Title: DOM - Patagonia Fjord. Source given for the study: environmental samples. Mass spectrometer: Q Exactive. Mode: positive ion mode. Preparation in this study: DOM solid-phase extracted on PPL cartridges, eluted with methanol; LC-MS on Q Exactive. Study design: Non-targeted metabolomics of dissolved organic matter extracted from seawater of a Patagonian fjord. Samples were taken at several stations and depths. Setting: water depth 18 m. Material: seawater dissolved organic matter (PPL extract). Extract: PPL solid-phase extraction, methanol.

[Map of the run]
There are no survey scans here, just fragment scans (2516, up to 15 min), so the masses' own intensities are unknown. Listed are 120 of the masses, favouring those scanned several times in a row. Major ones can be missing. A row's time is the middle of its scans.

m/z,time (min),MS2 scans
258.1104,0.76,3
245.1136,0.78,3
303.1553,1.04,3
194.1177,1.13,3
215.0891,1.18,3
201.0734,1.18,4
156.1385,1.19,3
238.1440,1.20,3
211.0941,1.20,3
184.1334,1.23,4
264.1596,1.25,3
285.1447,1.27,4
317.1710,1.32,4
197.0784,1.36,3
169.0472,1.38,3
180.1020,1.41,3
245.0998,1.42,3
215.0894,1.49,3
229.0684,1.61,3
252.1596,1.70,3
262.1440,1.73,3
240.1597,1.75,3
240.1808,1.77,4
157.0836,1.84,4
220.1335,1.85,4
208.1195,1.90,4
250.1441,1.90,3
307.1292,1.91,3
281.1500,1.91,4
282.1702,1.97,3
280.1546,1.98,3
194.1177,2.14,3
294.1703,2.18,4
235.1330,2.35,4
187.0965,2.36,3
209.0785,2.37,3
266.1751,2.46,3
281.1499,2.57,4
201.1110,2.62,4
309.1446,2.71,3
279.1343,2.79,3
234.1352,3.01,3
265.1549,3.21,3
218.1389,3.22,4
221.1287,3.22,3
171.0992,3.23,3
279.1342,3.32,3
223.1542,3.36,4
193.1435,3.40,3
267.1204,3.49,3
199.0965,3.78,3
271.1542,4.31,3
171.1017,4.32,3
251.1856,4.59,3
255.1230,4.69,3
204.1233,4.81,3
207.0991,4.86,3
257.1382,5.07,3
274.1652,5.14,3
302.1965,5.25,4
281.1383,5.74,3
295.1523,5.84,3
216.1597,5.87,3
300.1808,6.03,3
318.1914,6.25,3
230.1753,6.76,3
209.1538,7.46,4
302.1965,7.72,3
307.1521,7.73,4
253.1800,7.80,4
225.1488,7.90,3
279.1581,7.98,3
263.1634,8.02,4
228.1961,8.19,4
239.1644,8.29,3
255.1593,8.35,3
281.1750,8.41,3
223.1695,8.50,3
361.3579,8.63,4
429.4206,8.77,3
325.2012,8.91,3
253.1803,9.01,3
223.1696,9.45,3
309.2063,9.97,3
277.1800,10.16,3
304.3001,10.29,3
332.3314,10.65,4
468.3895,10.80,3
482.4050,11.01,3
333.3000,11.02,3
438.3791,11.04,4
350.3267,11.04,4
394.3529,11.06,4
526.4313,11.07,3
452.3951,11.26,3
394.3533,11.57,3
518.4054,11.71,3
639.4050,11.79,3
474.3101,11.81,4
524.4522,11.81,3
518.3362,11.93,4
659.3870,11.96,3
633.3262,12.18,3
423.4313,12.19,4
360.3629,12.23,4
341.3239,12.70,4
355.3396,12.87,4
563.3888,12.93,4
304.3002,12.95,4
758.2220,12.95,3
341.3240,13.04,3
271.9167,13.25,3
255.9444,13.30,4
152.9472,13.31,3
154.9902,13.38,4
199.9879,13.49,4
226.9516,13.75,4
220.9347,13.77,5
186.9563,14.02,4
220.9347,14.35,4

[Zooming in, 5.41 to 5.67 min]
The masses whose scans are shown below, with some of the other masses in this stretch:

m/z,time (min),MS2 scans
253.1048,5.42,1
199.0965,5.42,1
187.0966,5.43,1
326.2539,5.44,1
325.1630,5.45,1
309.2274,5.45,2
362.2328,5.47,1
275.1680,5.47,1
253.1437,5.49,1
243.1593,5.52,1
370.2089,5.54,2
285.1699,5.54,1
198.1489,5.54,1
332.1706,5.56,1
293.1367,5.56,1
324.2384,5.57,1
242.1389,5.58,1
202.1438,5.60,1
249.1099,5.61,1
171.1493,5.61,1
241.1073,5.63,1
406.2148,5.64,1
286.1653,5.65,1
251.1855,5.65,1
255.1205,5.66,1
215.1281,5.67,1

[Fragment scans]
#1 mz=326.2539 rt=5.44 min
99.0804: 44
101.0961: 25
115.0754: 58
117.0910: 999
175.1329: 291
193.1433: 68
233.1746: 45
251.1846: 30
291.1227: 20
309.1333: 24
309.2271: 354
[M+NH4]+ of C15H32O6; a weak lead is PPG (5), CC(O)COC(C)COC(C)COC(C)COC(C)CO or something close to it. Likely class: Organooxygen compounds.
Peak assignments: 309.2271 C15H33O6+ loss of NH3; 233.1746 C12H25O4+; 193.1433 C9H21O4+; 175.1329 C9H19O3+; 117.0910 C6H13O2+; 115.0754 C6H11O2+; 99.0804 C6H11O+
Ranked candidates for C15H32O6 [M+NH4]+: PPG (5), CC(O)COC(C)COC(C)COC(C)COC(C)CO, p=0.33; OCCCOCCCOCCCOCCCOCCCO, p=0.22; CC(O)COCC(C)OCC(C)OCC(C)OCC(C)O (in silico), p=0.06; CC(O)COC(C)COCC(C)OCC(C)OCC(C)O, p=0.04; CC(O)COCC(C)OC(C)COCC(C)OC(C)CO, p=0.03; other, p=0.32

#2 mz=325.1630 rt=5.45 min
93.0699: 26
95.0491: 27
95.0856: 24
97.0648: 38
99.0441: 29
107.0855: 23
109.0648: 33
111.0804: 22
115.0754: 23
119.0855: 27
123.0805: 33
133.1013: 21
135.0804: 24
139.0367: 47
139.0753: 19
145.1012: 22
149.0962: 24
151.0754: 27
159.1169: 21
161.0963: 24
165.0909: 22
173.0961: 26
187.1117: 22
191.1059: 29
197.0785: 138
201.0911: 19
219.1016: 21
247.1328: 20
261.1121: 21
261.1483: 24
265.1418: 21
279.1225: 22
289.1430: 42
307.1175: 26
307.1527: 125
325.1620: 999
Mass differences fit H2O to 307.1527, C2H4O2 to 265.1418. By mass alone: 165.0909 C10H13O2+, 159.1169 C12H15+, 151.0754 C9H11O2+, 149.0962 C10H13O+, 145.1012 C11H13+, 139.0753 C8H11O2+, 135.0804 C9H11O+, 119.0855 C9H11+, 115.0754 C6H11O2+, 111.0804 C7H11O+, 109.0648 C7H9O+, 107.0855 C8H11+, 99.0441 C5H7O2+, 97.0648 C6H9O+, 95.0856 C7H11+, 95.0491 C6H7O+, 93.0699 C7H9+. No formula scored well. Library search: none.

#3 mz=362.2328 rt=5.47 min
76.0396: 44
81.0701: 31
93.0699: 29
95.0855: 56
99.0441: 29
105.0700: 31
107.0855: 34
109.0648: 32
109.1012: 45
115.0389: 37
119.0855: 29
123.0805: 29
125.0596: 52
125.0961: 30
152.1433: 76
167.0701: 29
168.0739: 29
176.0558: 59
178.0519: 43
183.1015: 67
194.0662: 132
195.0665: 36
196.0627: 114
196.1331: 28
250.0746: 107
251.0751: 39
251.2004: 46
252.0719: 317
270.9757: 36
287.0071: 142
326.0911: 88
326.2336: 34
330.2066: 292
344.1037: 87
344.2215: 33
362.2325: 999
Best ion formula, uncertain: C21H32NO4+.

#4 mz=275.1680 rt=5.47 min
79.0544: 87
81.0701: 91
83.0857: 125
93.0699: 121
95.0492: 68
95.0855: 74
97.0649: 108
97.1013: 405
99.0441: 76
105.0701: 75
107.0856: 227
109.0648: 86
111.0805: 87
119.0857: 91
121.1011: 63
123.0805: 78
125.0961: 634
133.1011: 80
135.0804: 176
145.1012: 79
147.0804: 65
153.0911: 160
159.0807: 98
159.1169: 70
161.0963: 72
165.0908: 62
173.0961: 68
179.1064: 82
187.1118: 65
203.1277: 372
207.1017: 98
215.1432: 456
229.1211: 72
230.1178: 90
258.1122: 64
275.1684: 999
By mass alone: 125.0961 C8H13O+, 111.0805 C7H11O+, 99.0441 C5H7O2+, 97.1013 C7H13+, 97.0649 C6H9O+, 95.0855 C7H11+, 83.0857 C6H11+, 81.0701 C6H9+. No formula scored well. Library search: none.

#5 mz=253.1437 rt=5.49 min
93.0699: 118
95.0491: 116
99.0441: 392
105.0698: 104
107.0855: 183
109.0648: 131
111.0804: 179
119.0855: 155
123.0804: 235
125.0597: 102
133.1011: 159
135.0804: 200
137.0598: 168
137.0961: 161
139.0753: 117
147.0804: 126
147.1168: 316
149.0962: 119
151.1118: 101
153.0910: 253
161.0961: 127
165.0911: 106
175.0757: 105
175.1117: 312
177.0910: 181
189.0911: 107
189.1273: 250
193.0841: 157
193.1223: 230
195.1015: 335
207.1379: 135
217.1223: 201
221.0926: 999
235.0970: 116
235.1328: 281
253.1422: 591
Composition C14H21O4+; not identified further.
Peak assignments: 253.1422 C14H21O4+ precursor; 235.1328 C14H19O3+ loss of H2O; 217.1223 C14H17O2+ loss of 2 H2O; 207.1379 C13H19O2+ loss of CH2O2; 195.1015 C11H15O3+ loss of C3H6O; 193.1223 C12H17O2+ loss of C2H4O2; 189.1273 C13H17O+ loss of CH2O2 + H2O; 189.0911 C12H13O2+; 177.0910 C11H13O2+ loss of C3H8O2; 175.1117 C12H15O+ loss of C2H6O3; 175.0757 C11H11O2+; 165.0911 C10H13O2+ loss of C4H8O2; 161.0961 C11H13O+ loss of C3H8O3; 153.0910 C9H13O2+; 151.1118 C10H15O+; 149.0962 C10H13O+; 147.1168 C11H15+; 147.0804 C10H11O+; 139.0753 C8H11O2+; 137.0961 C9H13O+; 137.0598 C8H9O2+; 135.0804 C9H11O+; 125.0597 C7H9O2+; 119.0855 C9H11+; 111.0804 C7H11O+; 109.0648 C7H9O+; 107.0855 C8H11+; 105.0698 C8H9+; 99.0441 C5H7O2+; 95.0491 C6H7O+; 93.0699 C7H9+

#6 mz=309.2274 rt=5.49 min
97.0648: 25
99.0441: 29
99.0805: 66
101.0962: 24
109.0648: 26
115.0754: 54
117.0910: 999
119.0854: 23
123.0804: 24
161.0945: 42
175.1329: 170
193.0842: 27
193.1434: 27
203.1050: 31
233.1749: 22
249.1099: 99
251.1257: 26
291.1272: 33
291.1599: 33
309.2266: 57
Appears at about the same time as scan 1, and together they fit one molecule, C15H32O6, as [M+NH4]+ there and [M+H]+ here. The ion is then C15H33O6+.
Peak assignments: 309.2266 C15H33O6+ precursor; 175.1329 C9H19O3+; 117.0910 C6H13O2+; 115.0754 C6H11O2+; 99.0805 C6H11O+

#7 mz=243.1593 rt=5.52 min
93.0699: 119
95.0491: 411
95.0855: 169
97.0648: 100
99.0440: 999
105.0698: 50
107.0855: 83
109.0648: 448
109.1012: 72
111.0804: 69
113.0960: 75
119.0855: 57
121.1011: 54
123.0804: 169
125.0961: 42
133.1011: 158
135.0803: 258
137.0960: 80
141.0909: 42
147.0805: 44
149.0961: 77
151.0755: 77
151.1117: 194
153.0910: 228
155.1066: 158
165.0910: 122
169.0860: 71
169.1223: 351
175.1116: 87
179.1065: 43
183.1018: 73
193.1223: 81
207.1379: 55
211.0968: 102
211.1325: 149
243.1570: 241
Ion C13H23O4+, likely [M+H]+ of C13H22O4; structure open.
Peak assignments: 243.1570 C13H23O4+ precursor; 211.1325 C12H19O3+ loss of CH4O; 207.1379 C13H19O2+ loss of 2 H2O; 193.1223 C12H17O2+; 183.1018 C10H15O3+ loss of C3H8O; 179.1065 C11H15O2+; 175.1116 C12H15O+; 169.1223 C10H17O2+ loss of C3H6O2; 169.0860 C9H13O3+ loss of C4H10O; 165.0910 C10H13O2+; 155.1066 C9H15O2+ loss of C4H8O2; 153.0910 C9H13O2+ loss of C4H10O2; 151.1117 C10H15O+ loss of C3H8O3; 149.0961 C10H13O+; 147.0805 C10H11O+; 141.0909 C8H13O2+; 137.0960 C9H13O+; 125.0961 C8H13O+; 119.0855 C9H11+; 113.0960 C7H13O+; 111.0804 C7H11O+; 109.1012 C8H13+; 109.0648 C7H9O+; 107.0855 C8H11+; 105.0698 C8H9+; 99.0440 C5H7O2+; 97.0648 C6H9O+; 95.0855 C7H11+; 95.0491 C6H7O+; 93.0699 C7H9+
Ranked candidates for C13H22O4 [M+H]+: methyl 8,11-dioxododecanoate, COC(=O)CCCCCCC(=O)CCC(C)=O, p=0.16; other, p=0.84

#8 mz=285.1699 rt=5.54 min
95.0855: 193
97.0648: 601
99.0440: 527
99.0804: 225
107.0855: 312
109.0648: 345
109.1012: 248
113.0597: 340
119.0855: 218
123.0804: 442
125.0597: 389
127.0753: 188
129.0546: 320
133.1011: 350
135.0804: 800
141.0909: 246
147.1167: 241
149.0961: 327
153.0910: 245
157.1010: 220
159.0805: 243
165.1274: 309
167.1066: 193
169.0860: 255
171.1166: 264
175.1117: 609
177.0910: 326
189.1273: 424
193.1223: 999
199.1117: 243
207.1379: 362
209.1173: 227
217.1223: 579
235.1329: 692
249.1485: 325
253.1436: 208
Composition C15H25O5+; not identified further.
Peak assignments: 253.1436 C14H21O4+ loss of CH4O; 249.1485 C15H21O3+ loss of 2 H2O; 235.1329 C14H19O3+; 217.1223 C14H17O2+; 209.1173 C12H17O3+ loss of C3H8O2; 207.1379 C13H19O2+ loss of C2H6O3; 199.1117 C14H15O+; 193.1223 C12H17O2+ loss of C3H8O3; 189.1273 C13H17O+; 175.1117 C12H15O+; 171.1166 C13H15+; 169.0860 C9H13O3+; 167.1066 C10H15O2+; 165.1274 C11H17O+; 157.1010 C12H13+; 153.0910 C9H13O2+; 149.0961 C10H13O+; 147.1167 C11H15+; 141.0909 C8H13O2+; 135.0804 C9H11O+; 129.0546 C6H9O3+; 127.0753 C7H11O2+; 125.0597 C7H9O2+; 119.0855 C9H11+; 113.0597 C6H9O2+; 109.1012 C8H13+; 109.0648 C7H9O+; 107.0855 C8H11+; 99.0804 C6H11O+; 99.0440 C5H7O2+; 97.0648 C6H9O+; 95.0855 C7H11+

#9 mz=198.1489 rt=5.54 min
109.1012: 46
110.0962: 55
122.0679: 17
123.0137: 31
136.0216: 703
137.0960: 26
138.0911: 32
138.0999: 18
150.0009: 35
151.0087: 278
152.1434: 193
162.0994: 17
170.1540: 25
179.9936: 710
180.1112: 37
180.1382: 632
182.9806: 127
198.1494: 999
Composition C11H20NO2+; not identified further.

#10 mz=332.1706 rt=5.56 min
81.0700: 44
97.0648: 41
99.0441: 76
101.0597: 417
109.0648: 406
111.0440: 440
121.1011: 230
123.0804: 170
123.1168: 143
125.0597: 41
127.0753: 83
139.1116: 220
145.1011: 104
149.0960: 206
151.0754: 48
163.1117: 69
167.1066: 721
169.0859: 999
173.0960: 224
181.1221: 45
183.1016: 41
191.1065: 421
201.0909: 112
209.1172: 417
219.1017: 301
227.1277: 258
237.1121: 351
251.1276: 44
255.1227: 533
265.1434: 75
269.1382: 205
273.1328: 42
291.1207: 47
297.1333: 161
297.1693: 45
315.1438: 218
Ion C15H26NO7+, likely [M+NH4]+ of C15H22O7; structure open.
Peak assignments: 315.1438 C15H23O7+ loss of NH3; 297.1333 C15H21O6+ loss of H2O + NH3; 273.1328 C13H21O6+ loss of C2H5NO; 269.1382 C14H21O5+ loss of CH5NO2; 255.1227 C13H19O5+ loss of C2H7NO2; 251.1276 C14H19O4+; 237.1121 C13H17O4+; 227.1277 C12H19O4+; 219.1017 C13H15O3+; 209.1172 C12H17O3+; 201.0909 C13H13O2+; 191.1065 C12H15O2+; 183.1016 C10H15O3+; 181.1221 C11H17O2+; 173.0960 C12H13O+; 169.0859 C9H13O3+; 167.1066 C10H15O2+; 163.1117 C11H15O+; 151.0754 C9H11O2+; 149.0960 C10H13O+; 145.1011 C11H13+; 139.1116 C9H15O+; 127.0753 C7H11O2+; 125.0597 C7H9O2+; 123.1168 C9H15+; 111.0440 C6H7O2+; 109.0648 C7H9O+; 101.0597 C5H9O2+; 99.0441 C5H7O2+; 97.0648 C6H9O+; 81.0700 C6H9+

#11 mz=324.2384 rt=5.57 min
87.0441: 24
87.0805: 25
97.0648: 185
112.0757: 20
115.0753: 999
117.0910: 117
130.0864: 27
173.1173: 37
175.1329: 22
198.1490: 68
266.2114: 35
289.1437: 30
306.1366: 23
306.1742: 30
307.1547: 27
Ion C15H34NO6+, likely [M+NH4]+ of C15H30O6; structure open.
Peak assignments: 117.0910 C6H13O2+; 115.0753 C6H11O2+; 97.0648 C6H9O+

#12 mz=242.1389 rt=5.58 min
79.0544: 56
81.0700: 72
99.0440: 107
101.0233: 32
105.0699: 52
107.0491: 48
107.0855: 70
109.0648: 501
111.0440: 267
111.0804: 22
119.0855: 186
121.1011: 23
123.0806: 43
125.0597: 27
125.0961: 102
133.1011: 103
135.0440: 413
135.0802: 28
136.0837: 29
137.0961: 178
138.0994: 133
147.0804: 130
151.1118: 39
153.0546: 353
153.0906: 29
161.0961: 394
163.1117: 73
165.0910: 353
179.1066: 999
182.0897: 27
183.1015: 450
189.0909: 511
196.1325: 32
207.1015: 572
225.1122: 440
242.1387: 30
Composition C12H20NO4+; not identified further.
Peak assignments: 242.1387 C12H20NO4+ precursor; 225.1122 C12H17O4+ loss of NH3; 207.1015 C12H15O3+ loss of H2O + NH3; 189.0909 C12H13O2+ loss of 2 H2O + NH3; 183.1015 C10H15O3+ loss of C2H5NO; 179.1066 C11H15O2+ loss of CH5NO2; 165.0910 C10H13O2+ loss of C2H7NO2; 163.1117 C11H15O+ loss of CH5NO3; 161.0961 C11H13O+; 153.0546 C8H9O3+ loss of C4H11NO; 147.0804 C10H11O+; 137.0961 C9H13O+; 125.0961 C8H13O+; 119.0855 C9H11+; 111.0440 C6H7O2+; 109.0648 C7H9O+; 107.0855 C8H11+; 107.0491 C7H7O+; 105.0699 C8H9+; 99.0440 C5H7O2+; 81.0700 C6H9+; 79.0544 C6H7+

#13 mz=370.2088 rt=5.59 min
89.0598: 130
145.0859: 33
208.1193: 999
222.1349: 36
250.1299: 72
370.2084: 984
By mass alone: 89.0598 C4H9O2+. No formula scored well. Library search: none.

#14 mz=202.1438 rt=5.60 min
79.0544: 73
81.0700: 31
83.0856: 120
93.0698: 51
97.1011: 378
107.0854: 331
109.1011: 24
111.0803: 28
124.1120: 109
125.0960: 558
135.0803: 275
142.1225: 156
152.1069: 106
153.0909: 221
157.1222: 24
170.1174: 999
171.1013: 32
Composition C10H20NO3+; not identified further.
Peak assignments: 170.1174 C9H16NO2+ loss of CH4O; 153.0909 C9H13O2+; 152.1069 C9H14NO+; 142.1225 C8H16NO+ loss of C2H4O2; 135.0803 C9H11O+; 125.0960 C8H13O+ loss of C2H7NO2; 124.1120 C8H14N+ loss of C2H6O3; 107.0854 C8H11+; 97.1011 C7H13+; 93.0698 C7H9+; 83.0856 C6H11+; 79.0544 C6H7+

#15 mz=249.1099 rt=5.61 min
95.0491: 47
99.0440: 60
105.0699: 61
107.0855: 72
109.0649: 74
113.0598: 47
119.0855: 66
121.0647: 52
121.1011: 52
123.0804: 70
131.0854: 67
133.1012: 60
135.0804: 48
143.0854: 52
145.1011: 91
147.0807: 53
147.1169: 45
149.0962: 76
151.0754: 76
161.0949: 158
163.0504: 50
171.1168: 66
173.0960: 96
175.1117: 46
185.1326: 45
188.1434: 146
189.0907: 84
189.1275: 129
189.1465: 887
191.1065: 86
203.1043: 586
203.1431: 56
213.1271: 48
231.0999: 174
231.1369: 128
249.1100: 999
Composition C12H18NaO4+; not identified further. A better scan would help confirm this.

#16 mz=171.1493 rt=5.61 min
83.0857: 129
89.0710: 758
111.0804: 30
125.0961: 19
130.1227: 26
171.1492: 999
Ion C9H19N2O+, likely [M+H]+ of C9H18N2O; structure open.
Peak assignments: 171.1492 C9H19N2O+ precursor; 89.0710 C3H9N2O+ loss of C6H10; 83.0857 C6H11+ loss of C3H8N2O
Ranked candidates for C9H18N2O [M+H]+: 3-Cyclohexyl-1,1-dimethylurea, CN(C)C(=O)NC1CCCCC1, p=0.10; other, p=0.90

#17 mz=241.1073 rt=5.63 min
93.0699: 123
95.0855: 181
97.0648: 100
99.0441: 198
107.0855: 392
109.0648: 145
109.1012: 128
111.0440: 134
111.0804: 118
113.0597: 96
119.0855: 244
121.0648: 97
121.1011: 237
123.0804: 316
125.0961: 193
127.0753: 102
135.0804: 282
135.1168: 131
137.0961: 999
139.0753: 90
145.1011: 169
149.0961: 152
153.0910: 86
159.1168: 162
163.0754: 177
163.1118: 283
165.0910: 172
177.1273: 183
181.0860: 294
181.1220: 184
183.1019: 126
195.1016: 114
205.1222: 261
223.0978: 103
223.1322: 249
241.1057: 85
Ion C12H17O5+, likely [M+H]+ of C12H16O5; structure open.
Peak assignments: 241.1057 C12H17O5+ precursor; 195.1016 C11H15O3+ loss of CH2O2; 183.1019 C10H15O3+ loss of C2H2O2; 181.0860 C10H13O3+ loss of C2H4O2; 165.0910 C10H13O2+ loss of C2H4O3; 163.1118 C11H15O+ loss of CH2O4; 163.0754 C10H11O2+ loss of C2H6O3; 153.0910 C9H13O2+ loss of C3H4O3; 149.0961 C10H13O+ loss of C2H4O4; 145.1011 C11H13+ loss of CH4O5; 139.0753 C8H11O2+; 137.0961 C9H13O+; 135.1168 C10H15+; 135.0804 C9H11O+; 127.0753 C7H11O2+; 125.0961 C8H13O+; 121.0648 C8H9O+; 119.0855 C9H11+; 113.0597 C6H9O2+; 111.0804 C7H11O+; 111.0440 C6H7O2+; 109.1012 C8H13+; 109.0648 C7H9O+; 107.0855 C8H11+; 99.0441 C5H7O2+; 97.0648 C6H9O+; 95.0855 C7H11+; 93.0699 C7H9+

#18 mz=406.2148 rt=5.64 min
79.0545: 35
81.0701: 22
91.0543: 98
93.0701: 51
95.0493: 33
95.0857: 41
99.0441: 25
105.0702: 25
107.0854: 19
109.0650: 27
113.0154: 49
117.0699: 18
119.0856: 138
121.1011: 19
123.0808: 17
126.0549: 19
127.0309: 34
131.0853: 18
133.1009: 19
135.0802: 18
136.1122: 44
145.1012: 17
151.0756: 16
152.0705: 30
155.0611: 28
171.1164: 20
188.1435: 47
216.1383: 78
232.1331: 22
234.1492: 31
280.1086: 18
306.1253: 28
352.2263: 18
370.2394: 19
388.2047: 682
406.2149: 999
Ion C23H33ClNO3+, likely [M+H]+ of C23H32ClNO3; structure open.
Peak assignments: 406.2149 C23H33ClNO3+ precursor; 388.2047 C23H31ClNO2+ loss of H2O; 306.1253 C17H21ClNO2+; 234.1492 C14H20NO2+; 216.1383 C14H18NO+; 188.1435 C13H18N+; 152.0705 C8H10NO2+; 136.1122 C9H14N+; 127.0309 C7H8Cl+; 119.0856 C9H11+; 113.0154 C6H6Cl+; 95.0857 C7H11+; 95.0493 C6H7O+; 93.0701 C7H9+; 91.0543 C7H7+; 79.0545 C6H7+
Ranked candidates for C23H32ClNO3 [M+H]+: halichlorine, CC1C=CC(O)C=C(Cl)CCOC(=O)C2=CCC3CCCC4(CCCC14)N3C2, p=0.19; other, p=0.81

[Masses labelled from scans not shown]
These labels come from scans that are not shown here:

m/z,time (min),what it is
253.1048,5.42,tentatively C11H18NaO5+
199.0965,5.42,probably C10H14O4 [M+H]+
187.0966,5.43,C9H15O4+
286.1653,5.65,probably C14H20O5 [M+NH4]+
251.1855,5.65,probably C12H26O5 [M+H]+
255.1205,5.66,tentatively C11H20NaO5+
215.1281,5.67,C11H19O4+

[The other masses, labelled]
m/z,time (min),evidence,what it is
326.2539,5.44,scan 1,"tentatively PPG (5) or an isomer, C15H32O6 [M+NH4]+, usually a lab contaminant"
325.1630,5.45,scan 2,unassigned
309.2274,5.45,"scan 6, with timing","probably [M+H]+ of the molecule that gives 326.2539 (tentatively PPG (5) or an isomer), usually a lab contaminant"
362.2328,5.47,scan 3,tentatively C21H32NO4+
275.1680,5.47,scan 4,unassigned
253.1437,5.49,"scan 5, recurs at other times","C14H21O4+ (perhaps background, or a peak's tail)"
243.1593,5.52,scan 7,probably C13H22O4 [M+H]+
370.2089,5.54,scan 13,unassigned
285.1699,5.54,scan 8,C15H25O5+
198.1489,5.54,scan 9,probably C11H20NO2+
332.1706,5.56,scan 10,probably C15H22O7 [M+NH4]+
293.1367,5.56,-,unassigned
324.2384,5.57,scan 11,probably C15H30O6 [M+NH4]+
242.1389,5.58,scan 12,C12H20NO4+
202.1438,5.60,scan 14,C10H20NO3+
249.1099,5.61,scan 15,probably C12H18NaO4+
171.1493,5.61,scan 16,probably C9H18N2O [M+H]+
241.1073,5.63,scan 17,probably C12H16O5 [M+H]+
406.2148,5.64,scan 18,probably C23H32ClNO3 [M+H]+

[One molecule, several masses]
- At 5.44 min, 2 masses probably come from one molecule, tentatively PPG (5) or an isomer (C15H32O6), usually a lab contaminant: 326.2539 [M+NH4]+ and 309.2274 [M+H]+.